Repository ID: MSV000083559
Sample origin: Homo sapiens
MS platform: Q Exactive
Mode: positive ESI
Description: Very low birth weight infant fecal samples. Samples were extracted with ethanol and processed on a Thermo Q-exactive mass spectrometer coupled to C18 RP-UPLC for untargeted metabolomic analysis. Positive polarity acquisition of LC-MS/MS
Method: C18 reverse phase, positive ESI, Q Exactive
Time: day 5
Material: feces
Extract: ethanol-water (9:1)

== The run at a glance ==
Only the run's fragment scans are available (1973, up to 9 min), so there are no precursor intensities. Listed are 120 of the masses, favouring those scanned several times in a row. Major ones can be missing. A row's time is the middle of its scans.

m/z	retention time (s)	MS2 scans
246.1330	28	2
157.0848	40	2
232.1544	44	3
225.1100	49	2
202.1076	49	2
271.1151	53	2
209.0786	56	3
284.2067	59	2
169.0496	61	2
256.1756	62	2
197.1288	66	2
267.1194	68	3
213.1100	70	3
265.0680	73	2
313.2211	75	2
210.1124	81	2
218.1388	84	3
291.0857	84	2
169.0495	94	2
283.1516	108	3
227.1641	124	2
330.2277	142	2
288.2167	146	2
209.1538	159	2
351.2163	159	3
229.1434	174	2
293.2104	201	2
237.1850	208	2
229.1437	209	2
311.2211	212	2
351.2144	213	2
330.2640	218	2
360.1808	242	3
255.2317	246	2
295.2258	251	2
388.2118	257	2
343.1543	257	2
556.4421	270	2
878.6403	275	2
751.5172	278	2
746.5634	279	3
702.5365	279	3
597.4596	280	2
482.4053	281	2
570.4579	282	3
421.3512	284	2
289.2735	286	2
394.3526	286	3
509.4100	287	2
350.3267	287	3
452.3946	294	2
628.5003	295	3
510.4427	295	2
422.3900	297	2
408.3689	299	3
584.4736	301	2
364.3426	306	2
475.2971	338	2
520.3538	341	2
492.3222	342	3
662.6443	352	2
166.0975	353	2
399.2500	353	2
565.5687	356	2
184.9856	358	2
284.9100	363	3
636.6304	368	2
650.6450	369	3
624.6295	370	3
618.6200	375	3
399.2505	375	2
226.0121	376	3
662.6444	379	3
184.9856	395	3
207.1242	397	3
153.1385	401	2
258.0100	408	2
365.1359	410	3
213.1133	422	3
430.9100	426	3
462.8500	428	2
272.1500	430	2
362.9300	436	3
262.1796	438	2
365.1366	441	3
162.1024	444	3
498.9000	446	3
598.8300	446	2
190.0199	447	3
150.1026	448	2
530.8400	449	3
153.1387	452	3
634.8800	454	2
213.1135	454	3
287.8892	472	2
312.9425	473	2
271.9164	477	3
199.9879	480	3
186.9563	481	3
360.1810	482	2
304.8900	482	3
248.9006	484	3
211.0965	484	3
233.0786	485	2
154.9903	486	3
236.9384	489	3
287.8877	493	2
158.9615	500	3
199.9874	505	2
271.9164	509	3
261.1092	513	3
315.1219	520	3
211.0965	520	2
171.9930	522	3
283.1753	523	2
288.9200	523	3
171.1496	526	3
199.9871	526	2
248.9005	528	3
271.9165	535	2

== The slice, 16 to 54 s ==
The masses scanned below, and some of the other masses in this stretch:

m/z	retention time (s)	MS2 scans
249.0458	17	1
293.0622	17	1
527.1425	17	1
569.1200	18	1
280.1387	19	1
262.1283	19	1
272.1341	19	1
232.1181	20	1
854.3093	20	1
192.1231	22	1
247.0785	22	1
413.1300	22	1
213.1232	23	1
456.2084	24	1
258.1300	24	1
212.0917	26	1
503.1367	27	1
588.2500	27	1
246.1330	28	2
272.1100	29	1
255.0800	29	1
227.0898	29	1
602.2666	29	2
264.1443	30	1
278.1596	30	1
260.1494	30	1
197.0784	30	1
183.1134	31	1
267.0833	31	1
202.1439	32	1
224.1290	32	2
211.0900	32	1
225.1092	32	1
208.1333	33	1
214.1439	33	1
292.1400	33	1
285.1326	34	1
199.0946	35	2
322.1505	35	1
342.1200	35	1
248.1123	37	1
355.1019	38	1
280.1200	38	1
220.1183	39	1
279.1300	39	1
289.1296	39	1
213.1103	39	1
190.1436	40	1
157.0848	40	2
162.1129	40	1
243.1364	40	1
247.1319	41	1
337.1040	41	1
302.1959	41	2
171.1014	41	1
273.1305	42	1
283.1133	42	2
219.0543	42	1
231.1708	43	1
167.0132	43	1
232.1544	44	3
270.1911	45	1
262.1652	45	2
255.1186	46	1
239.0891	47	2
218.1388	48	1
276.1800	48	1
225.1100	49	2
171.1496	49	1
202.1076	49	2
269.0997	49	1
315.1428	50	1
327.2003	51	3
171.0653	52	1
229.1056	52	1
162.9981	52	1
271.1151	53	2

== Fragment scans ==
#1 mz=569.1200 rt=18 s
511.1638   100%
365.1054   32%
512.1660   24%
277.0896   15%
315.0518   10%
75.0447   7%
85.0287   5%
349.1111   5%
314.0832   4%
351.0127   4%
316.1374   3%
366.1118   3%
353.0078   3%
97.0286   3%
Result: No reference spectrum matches. No formula scored well. By mass alone: 85.0287 C4H5O2+, 75.0447 C3H7O2+.

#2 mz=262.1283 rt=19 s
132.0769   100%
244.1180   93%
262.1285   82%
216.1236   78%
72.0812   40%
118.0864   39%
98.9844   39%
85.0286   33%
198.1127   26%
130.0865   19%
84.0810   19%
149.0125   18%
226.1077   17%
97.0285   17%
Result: Composition C11H20NO6+; not identified further. Likely class: Carboxylic acids and derivatives.
Ranked candidates for C11H21NO7 [M+H-H2O]+: N-(1-Deoxy-1-fructosyl)valine, CC(C)C(NCC1(O)OC(CO)C(O)C1O)C(=O)O (14%); CC(C)C(NCC(=O)C(O)C(O)C(O)CO)C(=O)O (10%); N-(1-deoxy-fructopyranos-1-yl)-valine betaine, CC(C)C(NCC1(O)OCC(O)C(O)C1O)C(=O)O (4%); not listed (72%)
Peak formulas, by exact mass: 72.0812: C4H10N+; 84.0810: C5H10N+; 85.0286: C4H5O2+; 97.0285: C5H5O2+; 118.0864: C5H12NO2+; 130.0865: C6H12NO2+; 198.1127: C10H16NO3+ (CH2O2 + H2O lost); 216.1236: C10H18NO4+ (CH2O2 lost); 226.1077: C11H16NO4+ (2 H2O lost); 244.1180: C11H18NO5+ (H2O lost); 262.1285: C11H20NO6+ (precursor)

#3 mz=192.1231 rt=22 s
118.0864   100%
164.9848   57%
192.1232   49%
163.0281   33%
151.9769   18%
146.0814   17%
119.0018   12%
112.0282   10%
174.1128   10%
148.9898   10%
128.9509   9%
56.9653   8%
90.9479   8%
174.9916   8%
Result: C8H18NO4+; most likely C8H17NO4 as [M+H]+. No structure assigned.

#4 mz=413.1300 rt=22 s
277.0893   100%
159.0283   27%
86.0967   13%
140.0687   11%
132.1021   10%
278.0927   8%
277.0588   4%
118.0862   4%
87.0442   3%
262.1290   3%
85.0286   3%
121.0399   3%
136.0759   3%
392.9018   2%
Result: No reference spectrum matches. Ranked ion formulas (unconfirmed): C16H21N4O9+, score 0.21. By mass alone: 86.0967 C5H12N+.

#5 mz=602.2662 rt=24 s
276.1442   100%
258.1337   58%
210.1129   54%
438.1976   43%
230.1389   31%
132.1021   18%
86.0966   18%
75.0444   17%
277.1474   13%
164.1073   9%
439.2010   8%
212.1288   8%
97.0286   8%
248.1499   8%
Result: C24H44NO16+; most likely C24H43NO16 as [M+H]+. No structure assigned.
Peak formulas, by exact mass: 75.0444: C3H7O2+; 86.0966: C5H12N+; 97.0286: C5H5O2+; 132.1021: C6H14NO2+; 164.1073: C10H14NO+; 210.1129: C11H16NO3+; 212.1288: C11H18NO3+; 230.1389: C11H20NO4+; 248.1499: C11H22NO5+; 258.1337: C12H20NO5+; 276.1442: C12H22NO6+; 438.1976: C18H32NO11+

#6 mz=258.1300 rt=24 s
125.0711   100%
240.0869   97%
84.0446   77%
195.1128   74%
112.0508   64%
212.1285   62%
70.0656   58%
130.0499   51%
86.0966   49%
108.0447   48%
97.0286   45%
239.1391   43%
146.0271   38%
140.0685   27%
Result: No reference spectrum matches. No formula scored well. By mass alone: 86.0966 C5H12N+, 70.0656 C4H8N+.

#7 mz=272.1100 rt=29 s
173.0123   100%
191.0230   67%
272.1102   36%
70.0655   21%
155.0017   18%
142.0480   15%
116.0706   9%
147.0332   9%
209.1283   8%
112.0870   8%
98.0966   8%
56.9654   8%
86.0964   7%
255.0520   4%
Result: Ion formula probably C10H19NNaO6+. Another ion of the same compound would help confirm this. Some main peaks are unassigned, so the spectrum may be mixed.

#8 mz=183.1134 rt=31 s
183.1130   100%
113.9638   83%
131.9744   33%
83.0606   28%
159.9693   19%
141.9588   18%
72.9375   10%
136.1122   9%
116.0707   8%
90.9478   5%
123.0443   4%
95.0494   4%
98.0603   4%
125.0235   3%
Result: Ion formula probably C9H15N2O2+. The call may need more than this one scan. Some main peaks are unassigned, so the spectrum may be mixed.

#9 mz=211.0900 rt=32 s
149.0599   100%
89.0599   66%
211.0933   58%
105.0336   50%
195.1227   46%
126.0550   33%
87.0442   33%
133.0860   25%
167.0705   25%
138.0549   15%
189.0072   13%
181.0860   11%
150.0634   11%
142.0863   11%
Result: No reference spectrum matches. No formula scored well.

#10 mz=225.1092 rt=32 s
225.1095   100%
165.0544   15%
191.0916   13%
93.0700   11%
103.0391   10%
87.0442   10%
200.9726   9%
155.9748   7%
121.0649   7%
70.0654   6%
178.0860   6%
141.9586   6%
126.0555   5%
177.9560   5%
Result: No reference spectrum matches. No formula scored well. By mass alone: 103.0391 C4H7O3+, 87.0442 C4H7O2+.

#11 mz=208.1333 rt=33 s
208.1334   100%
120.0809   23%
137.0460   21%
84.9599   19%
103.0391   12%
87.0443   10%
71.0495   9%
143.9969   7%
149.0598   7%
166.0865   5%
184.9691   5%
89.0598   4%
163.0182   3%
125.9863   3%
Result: Composition C12H18NO2+; not identified further.

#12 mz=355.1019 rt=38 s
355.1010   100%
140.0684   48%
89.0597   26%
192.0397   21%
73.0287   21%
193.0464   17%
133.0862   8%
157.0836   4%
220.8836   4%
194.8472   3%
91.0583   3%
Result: Ion formula probably C14H20NaO9+.
Peak formulas, by exact mass: 73.0287: C3H5O2+; 89.0597: C4H9O2+; 133.0862: C6H13O3+; 157.0836: C6H14NaO3+; 192.0397: C8H9NaO4+•; 193.0464: C8H10NaO4+; 355.1010: C14H20NaO9+ (precursor)

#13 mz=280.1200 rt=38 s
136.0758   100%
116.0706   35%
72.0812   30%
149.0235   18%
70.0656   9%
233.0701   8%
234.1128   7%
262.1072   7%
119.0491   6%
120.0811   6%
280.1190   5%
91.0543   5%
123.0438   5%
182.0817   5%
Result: C14H18NO5+; most likely C14H17NO5 as [M+H]+. No structure assigned.
Peak formulas, by exact mass: 70.0656: C4H8N+; 72.0812: C4H10N+; 91.0543: C7H7+; 116.0706: C5H10NO2+; 119.0491: C8H7O+; 120.0811: C8H10N+; 123.0438: C7H7O2+; 136.0758: C8H10NO+; 149.0235: C8H5O3+; 182.0817: C9H12NO3+ (C5H6O2 lost); 234.1128: C13H16NO3+ (CH2O2 lost); 262.1072: C14H16NO4+ (H2O lost); 280.1190: C14H18NO5+ (precursor)

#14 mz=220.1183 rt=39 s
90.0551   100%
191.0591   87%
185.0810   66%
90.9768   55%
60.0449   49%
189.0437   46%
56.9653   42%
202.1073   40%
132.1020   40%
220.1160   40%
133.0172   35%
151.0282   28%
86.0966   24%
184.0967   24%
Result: [M+H]+ of C9H17NO5; probably pantothenic acid, CC(C)(CO)C(O)C(=O)NCCC(=O)O or a near isomer.
Ranked candidates for C9H17NO5 [M+H]+: pantothenic acid, CC(C)(CO)C(O)C(=O)NCCC(=O)O (47%); CC(C)(CO)C(O)C(=O)OCCC(N)=O (5%); 3-[(2,4-dihydroxy-4-methylpentanoyl)amino]propanoic acid, CC(C)(O)CC(O)C(=O)NCCC(=O)O (4%); not listed (44%)
Peak formulas, by exact mass: 60.0449: C2H6NO+; 86.0966: C5H12N+; 90.0551: C3H8NO2+; 132.1020: C6H14NO2+ (C3H4O3 lost); 184.0967: C9H14NO3+ (2 H2O lost); 185.0810: C9H13O4+ (H2O + NH3 lost); 202.1073: C9H16NO4+ (H2O lost); 220.1160: C9H18NO5+ (precursor)

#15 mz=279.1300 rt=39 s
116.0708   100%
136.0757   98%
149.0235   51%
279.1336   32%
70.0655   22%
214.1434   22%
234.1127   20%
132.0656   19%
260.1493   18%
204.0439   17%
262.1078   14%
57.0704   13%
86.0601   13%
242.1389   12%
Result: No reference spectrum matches. No formula scored well. By mass alone: 132.0656 C5H10NO3+, 116.0708 C5H10NO2+, 86.0601 C4H8NO+, 70.0655 C4H8N+, 57.0704 C4H9+.

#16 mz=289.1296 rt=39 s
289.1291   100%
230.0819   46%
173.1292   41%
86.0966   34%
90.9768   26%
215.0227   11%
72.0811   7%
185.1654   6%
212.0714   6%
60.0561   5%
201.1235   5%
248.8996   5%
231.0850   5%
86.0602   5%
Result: C14H17N4O3+; most likely C14H16N4O3 as [M+H]+. No structure assigned.
Ranked candidates for C14H16N4O3 [M+H]+: Piromidic acid, CCn1cc(C(=O)O)c(=O)c2cnc(N3CCCC3)nc21 (35%); CCn1cc(C(=O)N=C(N)N)c(=O)c2cc(OC)ccc21 (3%); not listed (62%)
Peak formulas, by exact mass: 72.0811: C4H10N+; 86.0602: C4H8NO+; 86.0966: C5H12N+; 212.0714: C13H10NO2+ (CH7N3O lost); 230.0819: C13H12NO3+ (CH5N3 lost); 289.1291: C14H17N4O3+ (precursor)

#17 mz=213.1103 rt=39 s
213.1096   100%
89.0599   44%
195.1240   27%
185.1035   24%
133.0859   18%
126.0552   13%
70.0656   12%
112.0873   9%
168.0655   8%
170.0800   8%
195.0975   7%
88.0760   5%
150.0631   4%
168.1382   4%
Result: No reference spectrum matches. No formula scored well. By mass alone: 89.0599 C4H9O2+, 88.0760 C4H10NO+, 70.0656 C4H8N+.

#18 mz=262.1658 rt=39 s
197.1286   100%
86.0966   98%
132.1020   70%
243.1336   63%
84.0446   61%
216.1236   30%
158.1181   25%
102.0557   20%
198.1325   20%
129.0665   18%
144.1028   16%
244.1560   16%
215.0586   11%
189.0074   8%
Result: Ion formula probably C12H24NO5+. This scan alone may not settle the call.
Peak formulas, by exact mass: 84.0446: C4H6NO+; 86.0966: C5H12N+; 102.0557: C4H8NO2+; 132.1020: C6H14NO2+; 144.1028: C7H14NO2+; 158.1181: C8H16NO2+; 216.1236: C10H18NO4+ (C2H6O lost); 244.1560: C12H22NO4+ (H2O lost)

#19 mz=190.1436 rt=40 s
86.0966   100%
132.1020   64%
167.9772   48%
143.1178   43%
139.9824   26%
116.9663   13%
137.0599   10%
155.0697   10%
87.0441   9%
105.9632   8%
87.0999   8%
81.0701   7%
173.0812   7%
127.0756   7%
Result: Ion formula probably C9H20NO3+.
Peak formulas, by exact mass: 81.0701: C6H9+; 86.0966: C5H12N+; 87.0441: C4H7O2+; 127.0756: C7H11O2+; 132.1020: C6H14NO2+ (C3H6O lost)

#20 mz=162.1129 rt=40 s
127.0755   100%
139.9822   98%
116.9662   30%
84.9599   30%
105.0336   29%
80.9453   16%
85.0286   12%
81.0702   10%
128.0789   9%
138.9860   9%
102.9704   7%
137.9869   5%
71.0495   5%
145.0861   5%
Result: C7H16NO3+; most likely C7H12O3 as [M+NH4]+. No structure assigned. Some main peaks are unassigned, so the spectrum may be mixed.

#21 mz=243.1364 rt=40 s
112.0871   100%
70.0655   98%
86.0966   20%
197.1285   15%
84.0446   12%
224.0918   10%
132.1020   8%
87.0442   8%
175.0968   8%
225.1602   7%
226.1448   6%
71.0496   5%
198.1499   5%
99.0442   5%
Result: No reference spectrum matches. No formula scored well. By mass alone: 87.0442 C4H7O2+, 86.0966 C5H12N+, 71.0496 C4H7O+, 70.0655 C4H8N+.

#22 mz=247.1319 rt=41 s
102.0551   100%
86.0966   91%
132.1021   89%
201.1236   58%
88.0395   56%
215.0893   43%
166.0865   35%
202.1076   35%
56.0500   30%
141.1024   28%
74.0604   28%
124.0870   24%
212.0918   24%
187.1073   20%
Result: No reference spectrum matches. No formula scored well. By mass alone: 86.0966 C5H12N+, 74.0604 C3H8NO+, 56.0500 C3H6N+.

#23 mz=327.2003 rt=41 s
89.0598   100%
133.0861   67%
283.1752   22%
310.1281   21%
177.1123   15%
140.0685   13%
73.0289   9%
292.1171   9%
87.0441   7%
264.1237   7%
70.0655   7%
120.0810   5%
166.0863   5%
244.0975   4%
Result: Likely heptaethylene glycol, OCCOCCOCCOCCOCCOCCOCCO (C14H30O8, [M+H]+). This scan alone may not settle the call.
Ranked candidates for C14H30O8 [M+H]+: heptaethylene glycol, OCCOCCOCCOCCOCCOCCOCCO (76%); not listed (24%)
Peak formulas, by exact mass: 73.0289: C3H5O2+; 87.0441: C4H7O2+; 89.0598: C4H9O2+ (*CCOCCO); 133.0861: C6H13O3+ (*CCOCCOCCO); 177.1123: C8H17O4+ (*CCOCCOCCOCCO); 283.1752: C12H27O7+ (C2H4O lost)

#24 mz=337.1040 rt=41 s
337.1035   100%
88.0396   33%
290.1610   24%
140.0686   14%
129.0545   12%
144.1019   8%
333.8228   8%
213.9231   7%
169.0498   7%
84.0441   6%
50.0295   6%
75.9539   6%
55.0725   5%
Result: Ion formula probably C18H18NaO5+. This scan alone may not settle the call.

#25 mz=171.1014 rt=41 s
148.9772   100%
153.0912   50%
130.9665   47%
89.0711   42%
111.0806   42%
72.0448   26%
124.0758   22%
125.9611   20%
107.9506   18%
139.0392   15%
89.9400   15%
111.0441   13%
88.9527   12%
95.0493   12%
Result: C9H15O3+; most likely C9H14O3 as [M+H]+. No structure assigned. Some main peaks are unassigned, so the spectrum may be mixed.

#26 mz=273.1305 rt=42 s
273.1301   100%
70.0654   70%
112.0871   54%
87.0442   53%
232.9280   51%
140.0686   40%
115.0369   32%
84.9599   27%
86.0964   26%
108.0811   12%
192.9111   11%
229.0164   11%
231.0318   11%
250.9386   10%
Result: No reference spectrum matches. No formula scored well. By mass alone: 108.0811 C7H10N+, 87.0442 C4H7O2+, 86.0964 C5H12N+, 70.0654 C4H8N+.

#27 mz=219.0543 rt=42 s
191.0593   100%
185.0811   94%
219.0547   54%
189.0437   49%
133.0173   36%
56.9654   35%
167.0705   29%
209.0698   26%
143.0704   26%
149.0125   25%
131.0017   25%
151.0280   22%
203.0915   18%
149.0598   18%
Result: Probably not a sample metabolite as such: calcium adduct ion, CaC7H15O5+. This scan alone may not settle the call.

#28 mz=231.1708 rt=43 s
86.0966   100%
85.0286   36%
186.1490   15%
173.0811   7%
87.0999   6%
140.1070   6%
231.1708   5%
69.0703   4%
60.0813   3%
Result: C11H23N2O3+; most likely C11H22N2O3 as [M+H]+. No structure assigned.
Ranked candidates for C11H22N2O3 [M+H]+: H-Ile-Val-OH, CCC(C)C(N)C(=O)NC(C(=O)O)C(C)C (11%); Leucylvaline, CC(C)CC(N)C(=O)NC(C(=O)O)C(C)C (5%); not listed (84%)
Peak formulas, by exact mass: 69.0703: C5H9+; 85.0286: C4H5O2+; 86.0966: C5H12N+; 140.1070: C8H14NO+ (C3H9NO2 lost); 186.1490: C10H20NO2+ (CH3NO lost); 231.1708: C11H23N2O3+ (precursor)

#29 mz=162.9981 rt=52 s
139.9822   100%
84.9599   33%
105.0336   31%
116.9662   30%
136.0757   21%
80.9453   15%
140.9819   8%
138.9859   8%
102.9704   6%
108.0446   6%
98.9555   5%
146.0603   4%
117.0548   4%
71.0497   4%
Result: Reads as inorganic or metal-containing ion. This scan alone may not settle the call.

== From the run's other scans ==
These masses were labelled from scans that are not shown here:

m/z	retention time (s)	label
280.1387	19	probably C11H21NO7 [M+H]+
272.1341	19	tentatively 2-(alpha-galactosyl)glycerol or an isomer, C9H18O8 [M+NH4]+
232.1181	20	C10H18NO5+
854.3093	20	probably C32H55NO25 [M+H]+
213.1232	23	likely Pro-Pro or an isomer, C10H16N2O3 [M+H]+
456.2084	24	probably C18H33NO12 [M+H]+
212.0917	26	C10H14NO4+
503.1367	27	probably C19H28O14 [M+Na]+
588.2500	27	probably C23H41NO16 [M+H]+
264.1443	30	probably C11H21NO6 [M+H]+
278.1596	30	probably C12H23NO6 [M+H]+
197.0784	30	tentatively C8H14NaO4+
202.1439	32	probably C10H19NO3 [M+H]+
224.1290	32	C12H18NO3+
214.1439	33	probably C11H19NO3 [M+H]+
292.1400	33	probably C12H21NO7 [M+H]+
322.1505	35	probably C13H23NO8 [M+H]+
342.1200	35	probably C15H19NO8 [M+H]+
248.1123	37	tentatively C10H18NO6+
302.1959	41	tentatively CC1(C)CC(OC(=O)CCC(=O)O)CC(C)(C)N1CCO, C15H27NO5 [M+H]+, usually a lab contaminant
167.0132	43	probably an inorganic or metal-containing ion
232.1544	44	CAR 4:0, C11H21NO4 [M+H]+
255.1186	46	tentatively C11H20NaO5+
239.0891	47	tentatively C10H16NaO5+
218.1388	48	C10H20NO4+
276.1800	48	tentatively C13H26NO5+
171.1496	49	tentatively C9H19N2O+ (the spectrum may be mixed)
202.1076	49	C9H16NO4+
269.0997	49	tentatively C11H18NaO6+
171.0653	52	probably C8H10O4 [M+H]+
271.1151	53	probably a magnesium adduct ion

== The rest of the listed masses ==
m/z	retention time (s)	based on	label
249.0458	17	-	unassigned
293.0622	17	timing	probably [M+K]+ of the molecule that gives 272.1341 (tentatively 2-(alpha-galactosyl)glycerol or an isomer)
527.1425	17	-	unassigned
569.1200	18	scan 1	unassigned
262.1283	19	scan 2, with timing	probably [M+H-H2O]+ of the molecule that gives 280.1387 (C11H21NO7)
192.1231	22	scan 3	probably C8H17NO4 [M+H]+
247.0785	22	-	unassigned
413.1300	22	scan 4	unassigned
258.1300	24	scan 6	unassigned
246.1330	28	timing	probably [M+H-H2O]+ of the molecule that gives 264.1443 (C11H21NO6)
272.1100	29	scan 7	tentatively C10H19NNaO6+ (the spectrum may be mixed)
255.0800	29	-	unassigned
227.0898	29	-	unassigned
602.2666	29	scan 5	probably C24H43NO16 [M+H]+
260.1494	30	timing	probably [M+H-H2O]+ of the molecule that gives 278.1596 (C12H23NO6)
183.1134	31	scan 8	tentatively C9H15N2O2+ (the spectrum may be mixed)
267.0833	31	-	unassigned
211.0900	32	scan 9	unassigned
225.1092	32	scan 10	unassigned
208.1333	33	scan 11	probably C12H18NO2+
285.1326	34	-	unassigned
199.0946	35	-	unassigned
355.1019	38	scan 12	tentatively C14H20NaO9+
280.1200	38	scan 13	probably C14H17NO5 [M+H]+
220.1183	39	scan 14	likely pantothenic acid or an isomer, C9H17NO5 [M+H]+
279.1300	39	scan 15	unassigned
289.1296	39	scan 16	probably C14H16N4O3 [M+H]+
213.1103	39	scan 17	unassigned
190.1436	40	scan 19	tentatively C9H20NO3+
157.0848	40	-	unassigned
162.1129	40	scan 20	probably C7H12O3 [M+NH4]+ (the spectrum may be mixed)
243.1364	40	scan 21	unassigned
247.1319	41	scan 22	unassigned
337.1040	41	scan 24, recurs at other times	tentatively C18H18NaO5+ (perhaps background, or a peak's tail)
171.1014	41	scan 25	probably C9H14O3 [M+H]+ (the spectrum may be mixed)
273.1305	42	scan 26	unassigned
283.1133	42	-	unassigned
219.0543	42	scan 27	probably a calcium adduct ion
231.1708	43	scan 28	probably C11H22N2O3 [M+H]+
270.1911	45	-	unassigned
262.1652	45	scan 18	tentatively C12H24NO5+
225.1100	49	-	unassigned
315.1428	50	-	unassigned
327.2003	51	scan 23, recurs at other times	likely heptaethylene glycol, C14H30O8 [M+H]+, usually a lab contaminant (perhaps background, or a peak's tail)
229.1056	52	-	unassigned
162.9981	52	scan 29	probably an inorganic or metal-containing ion

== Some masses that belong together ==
- At 19 s, 2 masses probably come from one molecule, C11H21NO7: 280.1387 [M+H]+ and 262.1283 [M+H-H2O]+.
- At 19 s, 2 masses probably come from one molecule, tentatively 2-(alpha-galactosyl)glycerol or an isomer (C9H18O8): 272.1341 [M+NH4]+ and 293.0622 [M+K]+.
- At 30 s, 2 masses probably come from one molecule, C11H21NO6: 264.1443 [M+H]+ and 246.1330 [M+H-H2O]+.
- At 30 s, 2 masses probably come from one molecule, C12H23NO6: 278.1596 [M+H]+ and 260.1494 [M+H-H2O]+.